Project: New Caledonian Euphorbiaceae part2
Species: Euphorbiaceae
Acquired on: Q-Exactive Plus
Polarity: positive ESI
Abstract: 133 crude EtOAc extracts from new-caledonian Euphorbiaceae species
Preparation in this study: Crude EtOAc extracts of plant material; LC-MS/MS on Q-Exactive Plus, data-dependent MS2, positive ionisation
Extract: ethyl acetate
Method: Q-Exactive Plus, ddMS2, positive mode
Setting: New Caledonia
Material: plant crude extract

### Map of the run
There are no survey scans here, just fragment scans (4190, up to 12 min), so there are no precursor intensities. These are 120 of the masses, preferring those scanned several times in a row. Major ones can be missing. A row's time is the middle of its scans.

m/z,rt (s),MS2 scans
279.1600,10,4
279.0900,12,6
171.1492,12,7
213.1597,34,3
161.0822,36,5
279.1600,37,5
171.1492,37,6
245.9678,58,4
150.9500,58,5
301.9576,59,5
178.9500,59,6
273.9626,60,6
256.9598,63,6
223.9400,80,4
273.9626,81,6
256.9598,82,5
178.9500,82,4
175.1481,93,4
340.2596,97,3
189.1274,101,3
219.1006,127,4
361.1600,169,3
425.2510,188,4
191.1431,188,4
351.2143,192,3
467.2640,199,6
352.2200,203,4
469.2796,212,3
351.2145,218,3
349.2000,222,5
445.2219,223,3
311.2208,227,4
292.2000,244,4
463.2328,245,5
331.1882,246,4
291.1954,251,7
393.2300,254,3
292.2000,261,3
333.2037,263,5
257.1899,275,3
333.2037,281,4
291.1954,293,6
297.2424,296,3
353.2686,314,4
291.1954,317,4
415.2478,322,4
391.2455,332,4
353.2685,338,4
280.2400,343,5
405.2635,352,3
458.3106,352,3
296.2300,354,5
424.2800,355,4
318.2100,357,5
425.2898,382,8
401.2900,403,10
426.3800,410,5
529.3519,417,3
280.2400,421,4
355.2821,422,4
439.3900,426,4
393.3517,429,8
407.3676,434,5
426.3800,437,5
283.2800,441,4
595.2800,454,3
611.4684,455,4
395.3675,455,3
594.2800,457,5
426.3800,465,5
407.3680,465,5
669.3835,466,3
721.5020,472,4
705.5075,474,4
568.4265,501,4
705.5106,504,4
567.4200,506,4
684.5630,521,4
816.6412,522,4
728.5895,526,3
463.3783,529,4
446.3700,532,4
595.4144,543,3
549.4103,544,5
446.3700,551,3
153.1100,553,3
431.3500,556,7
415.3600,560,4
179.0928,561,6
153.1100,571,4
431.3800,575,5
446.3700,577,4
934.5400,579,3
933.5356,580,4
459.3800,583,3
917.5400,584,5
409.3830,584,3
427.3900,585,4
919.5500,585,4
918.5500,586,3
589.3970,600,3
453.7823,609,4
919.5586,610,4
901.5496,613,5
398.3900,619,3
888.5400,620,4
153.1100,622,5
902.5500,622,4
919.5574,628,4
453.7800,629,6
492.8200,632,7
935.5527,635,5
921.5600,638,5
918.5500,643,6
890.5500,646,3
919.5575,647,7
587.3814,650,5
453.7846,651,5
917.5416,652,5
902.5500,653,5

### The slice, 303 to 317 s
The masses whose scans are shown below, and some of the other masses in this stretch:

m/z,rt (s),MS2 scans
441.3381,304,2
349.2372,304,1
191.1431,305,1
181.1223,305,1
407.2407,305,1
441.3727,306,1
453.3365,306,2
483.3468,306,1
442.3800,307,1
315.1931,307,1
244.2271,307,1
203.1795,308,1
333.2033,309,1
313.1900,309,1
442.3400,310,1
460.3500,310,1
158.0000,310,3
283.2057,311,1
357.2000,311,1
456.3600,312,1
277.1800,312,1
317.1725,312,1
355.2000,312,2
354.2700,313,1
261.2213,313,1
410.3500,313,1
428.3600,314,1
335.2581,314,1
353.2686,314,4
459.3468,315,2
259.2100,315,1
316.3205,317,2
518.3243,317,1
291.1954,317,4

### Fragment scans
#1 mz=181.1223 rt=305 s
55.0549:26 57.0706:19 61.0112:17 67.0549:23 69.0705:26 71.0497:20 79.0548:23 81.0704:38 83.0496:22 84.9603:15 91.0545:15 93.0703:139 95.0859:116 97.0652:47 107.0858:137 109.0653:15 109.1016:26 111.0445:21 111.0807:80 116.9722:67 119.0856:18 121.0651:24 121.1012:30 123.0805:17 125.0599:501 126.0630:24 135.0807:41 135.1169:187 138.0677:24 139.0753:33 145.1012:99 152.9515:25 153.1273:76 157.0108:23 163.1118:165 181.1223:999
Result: Level 3: C11H16O2 | [M+H]+ | Dihydroactinidiolide or isomer | CC1(C)CCCC2(C)OC(=O)C=C12. (Organoheterocyclic compounds > Benzofurans).
Fragment ions: 55.0549 = C4H7+; 57.0706 = C4H9+; 67.0549 = C5H7+; 69.0705 = C5H9+; 79.0548 = C6H7+; 81.0704 = C6H9+; 91.0545 = C7H7+ (C4H10O2 lost); 93.0703 = C7H9+ (C4H8O2 lost); 95.0859 = C7H11+ (C4H6O2 lost); 97.0652 = C6H9O+ (C5H8O lost); 107.0858 = C8H11+ (C3H6O2 lost); 109.1016 = C8H13+ (C3H4O2 lost); 111.0445 = C6H7O2+ (C5H10 lost); 119.0856 = C9H11+ (C2H6O2 lost); 121.0651 = C8H9O+ (C3H8O lost); 123.0805 = C8H11O+ (C3H6O lost); 125.0599 = C7H9O2+ (C4H8 lost); 139.0753 = C8H11O2+ (C3H6 lost); 145.1012 = C11H13+ (2 H2O lost); 153.1273 = C10H17O+ (CO lost); 163.1118 = C11H15O+ (H2O lost); 181.1223 = precursor

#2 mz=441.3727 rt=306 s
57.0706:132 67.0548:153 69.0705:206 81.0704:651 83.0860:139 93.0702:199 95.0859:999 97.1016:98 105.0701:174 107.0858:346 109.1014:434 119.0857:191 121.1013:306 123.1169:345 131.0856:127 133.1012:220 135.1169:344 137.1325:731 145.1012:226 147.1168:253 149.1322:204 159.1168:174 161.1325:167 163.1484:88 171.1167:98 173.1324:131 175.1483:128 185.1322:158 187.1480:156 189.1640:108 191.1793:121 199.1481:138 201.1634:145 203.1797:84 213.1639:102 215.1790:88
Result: Putatively Protopanaxatriol (C30H52O4, [M+H-2H2O]+): CC1(C)C(O)CCC2(C)C1C(O)CC1(C)C2CC(O)C2C(C(C)(O)CCC=C(C)C)CCC21C.
Fragment ions: 57.0706 = C4H9+ from *C=C(C)C; 67.0548 = C5H7+; 69.0705 = C5H9+ from *CC=C(C)C; 81.0704 = C6H9+; 83.0860 = C6H11+ from *CCC=C(C)C; 93.0702 = C7H9+; 95.0859 = C7H11+; 105.0701 = C8H9+; 107.0858 = C8H11+; 109.1014 = C8H13+; 119.0857 = C9H11+; 123.1169 = C9H15+; 131.0856 = C10H11+; 145.1012 = C11H13+; 149.1322 = C11H17+; 159.1168 = C12H15+; 161.1325 = C12H17+; 163.1484 = C12H19+; 171.1167 = C13H15+; 173.1324 = C13H17+; 175.1483 = C13H19+; 187.1480 = C14H19+; 189.1640 = C14H21+; 199.1481 = C15H19+; 201.1634 = C15H21+

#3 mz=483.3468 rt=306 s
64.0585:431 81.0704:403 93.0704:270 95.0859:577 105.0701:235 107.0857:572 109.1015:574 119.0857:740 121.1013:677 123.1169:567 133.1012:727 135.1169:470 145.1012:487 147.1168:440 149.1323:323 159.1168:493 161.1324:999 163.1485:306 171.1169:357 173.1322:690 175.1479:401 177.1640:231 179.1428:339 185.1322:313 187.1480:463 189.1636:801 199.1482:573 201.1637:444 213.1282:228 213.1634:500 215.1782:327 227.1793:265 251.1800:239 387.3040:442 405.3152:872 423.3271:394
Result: Level 3: C31H46O4 | [M+H]+ | COC(=O)C1(C)CCC2(C)CCC3(C)C(=CC(=O)C4C5(C)CCC(=O)C(C)(C)C5CCC43C)C2C1 or isomer Alternative with the same formula: COC(=O)C1(C)CCC2(C)CCC3(C)C(=C2C1)CC(=O)C1C2(C)CCC(=O)C(C)(C)C2CCC13C. Compound class: Lipids and lipid-like molecules > Prenol lipids.
Fragment ions: 81.0704 = C6H9+; 93.0704 = C7H9+; 95.0859 = C7H11+; 105.0701 = C8H9+; 107.0857 = C8H11+; 109.1015 = C8H13+; 119.0857 = C9H11+; 123.1169 = C9H15+; 145.1012 = C11H13+; 149.1323 = C11H17+; 159.1168 = C12H15+; 161.1324 = C12H17+; 163.1485 = C12H19+; 171.1169 = C13H15+; 173.1322 = C13H17+; 175.1479 = C13H19+; 187.1480 = C14H19+; 189.1636 = C14H21+; 199.1482 = C15H19+; 423.3271 = C29H43O2+ (C2H4O2 lost)

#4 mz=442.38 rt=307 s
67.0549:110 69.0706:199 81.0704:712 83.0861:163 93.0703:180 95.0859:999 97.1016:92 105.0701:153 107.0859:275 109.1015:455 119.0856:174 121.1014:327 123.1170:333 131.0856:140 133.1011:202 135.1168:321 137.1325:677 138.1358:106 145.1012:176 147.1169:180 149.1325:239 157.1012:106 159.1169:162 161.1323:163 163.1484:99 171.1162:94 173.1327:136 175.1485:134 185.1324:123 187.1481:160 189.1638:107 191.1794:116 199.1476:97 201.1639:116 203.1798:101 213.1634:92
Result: By mass alone: 173.1327 C13H17+, 163.1484 C12H19+, 161.1323 C12H17+, 159.1169 C12H15+, 157.1012 C12H13+, 149.1325 C11H17+, 145.1012 C11H13+, 137.1325 C10H17+, 131.0856 C10H11+, 123.1170 C9H15+, 119.0856 C9H11+, 109.1015 C8H13+, 107.0859 C8H11+, 105.0701 C8H9+, 97.1016 C7H13+, 95.0859 C7H11+, 93.0703 C7H9+, 83.0861 C6H11+, 81.0704 C6H9+, 69.0706 C5H9+, 67.0549 C5H7+.

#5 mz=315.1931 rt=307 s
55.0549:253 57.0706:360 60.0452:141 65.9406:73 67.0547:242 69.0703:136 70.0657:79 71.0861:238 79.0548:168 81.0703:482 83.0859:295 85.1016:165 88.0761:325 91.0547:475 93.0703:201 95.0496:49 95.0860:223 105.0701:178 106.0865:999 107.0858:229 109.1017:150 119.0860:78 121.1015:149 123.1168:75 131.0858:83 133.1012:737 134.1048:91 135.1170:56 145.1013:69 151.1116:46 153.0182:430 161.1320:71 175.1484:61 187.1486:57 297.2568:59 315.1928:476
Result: By mass alone: 145.1013 C11H13+, 131.0858 C10H11+, 123.1168 C9H15+, 119.0860 C9H11+, 109.1017 C8H13+, 107.0858 C8H11+, 106.0865 C4H12NO2+, 105.0701 C8H9+, 95.0860 C7H11+, 93.0703 C7H9+, 91.0547 C7H7+, 88.0761 C4H10NO+, 85.1016 C6H13+, 83.0859 C6H11+, 81.0703 C6H9+, 79.0548 C6H7+, 71.0861 C5H11+, 70.0657 C4H8N+, 69.0703 C5H9+, 67.0547 C5H7+, 60.0452 C2H6NO+, 57.0706 C4H9+, 55.0549 C4H7+. Possible markers: 91.0547 (benzyl or tropylium).

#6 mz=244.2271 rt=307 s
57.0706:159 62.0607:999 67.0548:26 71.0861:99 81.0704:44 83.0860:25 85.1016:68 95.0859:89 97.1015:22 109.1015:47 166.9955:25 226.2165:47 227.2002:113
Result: [M+H]+, C14H29NO2, CCCCCCCCCCCC(=O)NCCO, N-lauroylethanolamine [level 2] Lipid shorthand: NAE 12:0. Branching and double-bond position are not determined by this spectrum.
Fragment ions: 57.0706 = C4H9+; 62.0607 = C2H8NO+; 67.0548 = C5H7+; 71.0861 = C5H11+; 81.0704 = C6H9+; 95.0859 = C7H11+; 109.1015 = C8H13+; 226.2165 = C14H28NO+ (H2O lost); 227.2002 = C14H27O2+ (NH3 lost)

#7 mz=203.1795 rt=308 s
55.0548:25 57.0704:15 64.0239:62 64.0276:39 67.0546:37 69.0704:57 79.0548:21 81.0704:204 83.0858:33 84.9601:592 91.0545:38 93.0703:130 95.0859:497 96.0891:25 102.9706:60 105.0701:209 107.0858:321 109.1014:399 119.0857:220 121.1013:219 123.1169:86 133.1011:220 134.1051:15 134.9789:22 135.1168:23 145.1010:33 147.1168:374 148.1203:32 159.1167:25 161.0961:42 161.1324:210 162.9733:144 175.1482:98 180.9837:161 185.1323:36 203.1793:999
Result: By mass alone: 161.1324 C12H17+, 145.1010 C11H13+, 123.1169 C9H15+, 119.0857 C9H11+, 109.1014 C8H13+, 107.0858 C8H11+, 105.0701 C8H9+, 95.0859 C7H11+, 93.0703 C7H9+, 91.0545 C7H7+, 83.0858 C6H11+, 81.0704 C6H9+, 69.0704 C5H9+, 67.0546 C5H7+.

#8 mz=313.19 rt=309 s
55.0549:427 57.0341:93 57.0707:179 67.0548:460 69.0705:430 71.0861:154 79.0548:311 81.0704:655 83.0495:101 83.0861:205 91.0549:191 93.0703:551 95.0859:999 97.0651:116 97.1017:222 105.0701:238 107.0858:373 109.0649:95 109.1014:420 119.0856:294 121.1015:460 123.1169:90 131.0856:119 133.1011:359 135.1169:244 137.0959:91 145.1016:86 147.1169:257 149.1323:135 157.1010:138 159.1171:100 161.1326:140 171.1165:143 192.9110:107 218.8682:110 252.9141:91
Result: By mass alone: 171.1165 C13H15+, 161.1326 C12H17+, 159.1171 C12H15+, 157.1010 C12H13+, 149.1323 C11H17+, 145.1016 C11H13+, 131.0856 C10H11+, 123.1169 C9H15+, 119.0856 C9H11+, 109.1014 C8H13+, 109.0649 C7H9O+, 107.0858 C8H11+, 105.0701 C8H9+, 97.1017 C7H13+, 97.0651 C6H9O+, 95.0859 C7H11+, 93.0703 C7H9+, 91.0549 C7H7+, 83.0861 C6H11+, 83.0495 C5H7O+, 81.0704 C6H9+, 79.0548 C6H7+, 71.0861 C5H11+, 69.0705 C5H9+, 67.0548 C5H7+, 57.0707 C4H9+, 57.0341 C3H5O+, 55.0549 C4H7+. Possible markers: 91.0549 (benzyl or tropylium).

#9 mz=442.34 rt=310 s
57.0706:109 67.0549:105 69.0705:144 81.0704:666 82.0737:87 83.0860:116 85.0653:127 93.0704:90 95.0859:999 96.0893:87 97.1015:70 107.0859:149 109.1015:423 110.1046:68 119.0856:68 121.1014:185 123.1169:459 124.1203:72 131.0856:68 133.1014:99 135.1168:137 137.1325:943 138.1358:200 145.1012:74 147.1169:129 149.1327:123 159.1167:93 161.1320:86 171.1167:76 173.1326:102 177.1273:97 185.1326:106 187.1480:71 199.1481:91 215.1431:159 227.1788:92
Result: The ion is C29H45O3+. What was isolated is the M+1 isotope of that ion.

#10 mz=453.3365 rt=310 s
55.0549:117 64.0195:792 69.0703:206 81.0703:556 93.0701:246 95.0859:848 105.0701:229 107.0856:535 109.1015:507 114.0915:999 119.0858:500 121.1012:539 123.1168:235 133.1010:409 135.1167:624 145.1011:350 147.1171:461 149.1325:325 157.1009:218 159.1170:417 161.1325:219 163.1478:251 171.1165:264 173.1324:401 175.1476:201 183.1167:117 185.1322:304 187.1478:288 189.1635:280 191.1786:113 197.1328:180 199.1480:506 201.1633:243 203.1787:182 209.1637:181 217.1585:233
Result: By mass alone: 173.1324 C13H17+, 171.1165 C13H15+, 163.1478 C12H19+, 161.1325 C12H17+, 159.1170 C12H15+, 157.1009 C12H13+, 149.1325 C11H17+, 145.1011 C11H13+, 123.1168 C9H15+, 119.0858 C9H11+, 114.0915 C6H12NO+, 109.1015 C8H13+, 107.0856 C8H11+, 105.0701 C8H9+, 95.0859 C7H11+, 93.0701 C7H9+, 81.0703 C6H9+, 69.0703 C5H9+, 55.0549 C4H7+.

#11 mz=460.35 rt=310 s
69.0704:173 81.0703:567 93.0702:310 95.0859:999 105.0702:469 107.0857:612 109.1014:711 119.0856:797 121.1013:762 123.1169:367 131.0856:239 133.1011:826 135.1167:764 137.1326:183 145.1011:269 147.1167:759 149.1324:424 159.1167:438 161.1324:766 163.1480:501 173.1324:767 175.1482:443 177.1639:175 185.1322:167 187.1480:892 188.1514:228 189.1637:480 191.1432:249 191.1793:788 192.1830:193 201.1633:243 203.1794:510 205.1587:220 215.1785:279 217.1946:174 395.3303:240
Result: Ion C29H47O4+, likely [M+H]+ of C29H46O4; structure open. Class: Prenol lipids. What was isolated is the M+1 isotope of that ion.

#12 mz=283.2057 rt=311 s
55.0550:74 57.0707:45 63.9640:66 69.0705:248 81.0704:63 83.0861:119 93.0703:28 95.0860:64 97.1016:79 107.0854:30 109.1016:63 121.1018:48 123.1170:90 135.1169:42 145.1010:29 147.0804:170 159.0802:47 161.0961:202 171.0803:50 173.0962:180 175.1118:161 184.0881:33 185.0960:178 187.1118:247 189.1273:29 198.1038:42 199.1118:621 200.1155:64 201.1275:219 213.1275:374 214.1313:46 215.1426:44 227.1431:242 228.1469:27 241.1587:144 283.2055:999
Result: By mass alone: 123.1170 C9H15+, 109.1016 C8H13+, 97.1016 C7H13+, 95.0860 C7H11+, 83.0861 C6H11+, 81.0704 C6H9+, 69.0705 C5H9+, 57.0707 C4H9+, 55.0550 C4H7+.

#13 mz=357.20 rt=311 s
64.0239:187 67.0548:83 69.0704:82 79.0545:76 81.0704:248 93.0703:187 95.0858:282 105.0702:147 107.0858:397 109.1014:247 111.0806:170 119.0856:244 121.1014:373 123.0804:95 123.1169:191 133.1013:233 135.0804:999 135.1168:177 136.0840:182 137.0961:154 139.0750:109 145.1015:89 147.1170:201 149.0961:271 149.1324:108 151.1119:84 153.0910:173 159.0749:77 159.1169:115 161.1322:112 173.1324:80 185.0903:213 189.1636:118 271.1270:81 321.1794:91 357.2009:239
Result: By mass alone: 173.1324 C13H17+, 161.1322 C12H17+, 159.1169 C12H15+, 151.1119 C10H15O+, 149.1324 C11H17+, 149.0961 C10H13O+, 145.1015 C11H13+, 137.0961 C9H13O+, 123.1169 C9H15+, 123.0804 C8H11O+, 119.0856 C9H11+, 111.0806 C7H11O+, 109.1014 C8H13+, 107.0858 C8H11+, 105.0702 C8H9+, 95.0858 C7H11+, 93.0703 C7H9+, 81.0704 C6H9+, 79.0545 C6H7+, 69.0704 C5H9+, 67.0548 C5H7+.

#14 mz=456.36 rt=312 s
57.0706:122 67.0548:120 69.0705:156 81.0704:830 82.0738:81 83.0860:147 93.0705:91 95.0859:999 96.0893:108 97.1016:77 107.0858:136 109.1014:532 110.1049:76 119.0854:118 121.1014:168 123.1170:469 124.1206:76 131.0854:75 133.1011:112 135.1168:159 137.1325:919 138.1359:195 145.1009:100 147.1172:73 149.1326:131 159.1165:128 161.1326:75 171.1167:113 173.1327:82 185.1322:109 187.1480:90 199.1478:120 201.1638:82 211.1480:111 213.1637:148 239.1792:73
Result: By mass alone: 173.1327 C13H17+, 171.1167 C13H15+, 161.1326 C12H17+, 159.1165 C12H15+, 149.1326 C11H17+, 145.1009 C11H13+, 137.1325 C10H17+, 131.0854 C10H11+, 123.1170 C9H15+, 119.0854 C9H11+, 109.1014 C8H13+, 107.0858 C8H11+, 97.1016 C7H13+, 95.0859 C7H11+, 93.0705 C7H9+, 83.0860 C6H11+, 81.0704 C6H9+, 69.0705 C5H9+, 67.0548 C5H7+, 57.0706 C4H9+.

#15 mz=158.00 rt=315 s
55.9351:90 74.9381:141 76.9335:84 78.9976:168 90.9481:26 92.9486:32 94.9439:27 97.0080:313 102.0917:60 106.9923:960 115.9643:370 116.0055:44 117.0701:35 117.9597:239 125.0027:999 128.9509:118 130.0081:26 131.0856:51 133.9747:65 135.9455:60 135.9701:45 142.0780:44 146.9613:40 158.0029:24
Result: Likely inorganic or metal-containing ion. A better scan would help confirm this.

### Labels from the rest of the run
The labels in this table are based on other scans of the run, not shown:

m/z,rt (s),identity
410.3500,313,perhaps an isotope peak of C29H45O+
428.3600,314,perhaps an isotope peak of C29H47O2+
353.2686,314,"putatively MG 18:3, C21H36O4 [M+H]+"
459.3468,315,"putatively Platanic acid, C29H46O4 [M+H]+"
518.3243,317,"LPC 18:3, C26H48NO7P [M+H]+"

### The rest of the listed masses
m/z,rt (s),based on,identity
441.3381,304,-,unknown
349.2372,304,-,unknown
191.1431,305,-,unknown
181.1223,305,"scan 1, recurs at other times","tentatively Dihydroactinidiolide or an isomer, C11H16O2 [M+H]+ (perhaps background, or a peak's tail)"
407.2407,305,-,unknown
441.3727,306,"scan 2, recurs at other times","putatively Protopanaxatriol, C30H52O4 [M+H-2H2O]+ (perhaps background, or a peak's tail)"
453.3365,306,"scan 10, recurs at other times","unknown (perhaps background, or a peak's tail)"
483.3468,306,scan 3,"tentatively COC(=O)C1(C)CCC2(C)CCC3(C)C(=CC(=O)C4C5(C)CCC(=O)C(C)(C)C5CCC43C)C2C1 or an isomer, C31H46O4 [M+H]+"
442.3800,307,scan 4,unknown
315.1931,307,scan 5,unknown
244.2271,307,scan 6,"putatively N-lauroylethanolamine or an isomer, C14H29NO2 [M+H]+"
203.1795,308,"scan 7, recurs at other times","unknown (perhaps background, or a peak's tail)"
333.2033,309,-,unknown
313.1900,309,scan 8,unknown
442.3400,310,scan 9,perhaps an isotope peak of C29H45O3+
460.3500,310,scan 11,perhaps an isotope peak of C29H47O4+
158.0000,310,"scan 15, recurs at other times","probably an inorganic or metal-containing ion (perhaps background, or a peak's tail)"
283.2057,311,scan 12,unknown
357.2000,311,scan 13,unknown
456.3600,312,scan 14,unknown
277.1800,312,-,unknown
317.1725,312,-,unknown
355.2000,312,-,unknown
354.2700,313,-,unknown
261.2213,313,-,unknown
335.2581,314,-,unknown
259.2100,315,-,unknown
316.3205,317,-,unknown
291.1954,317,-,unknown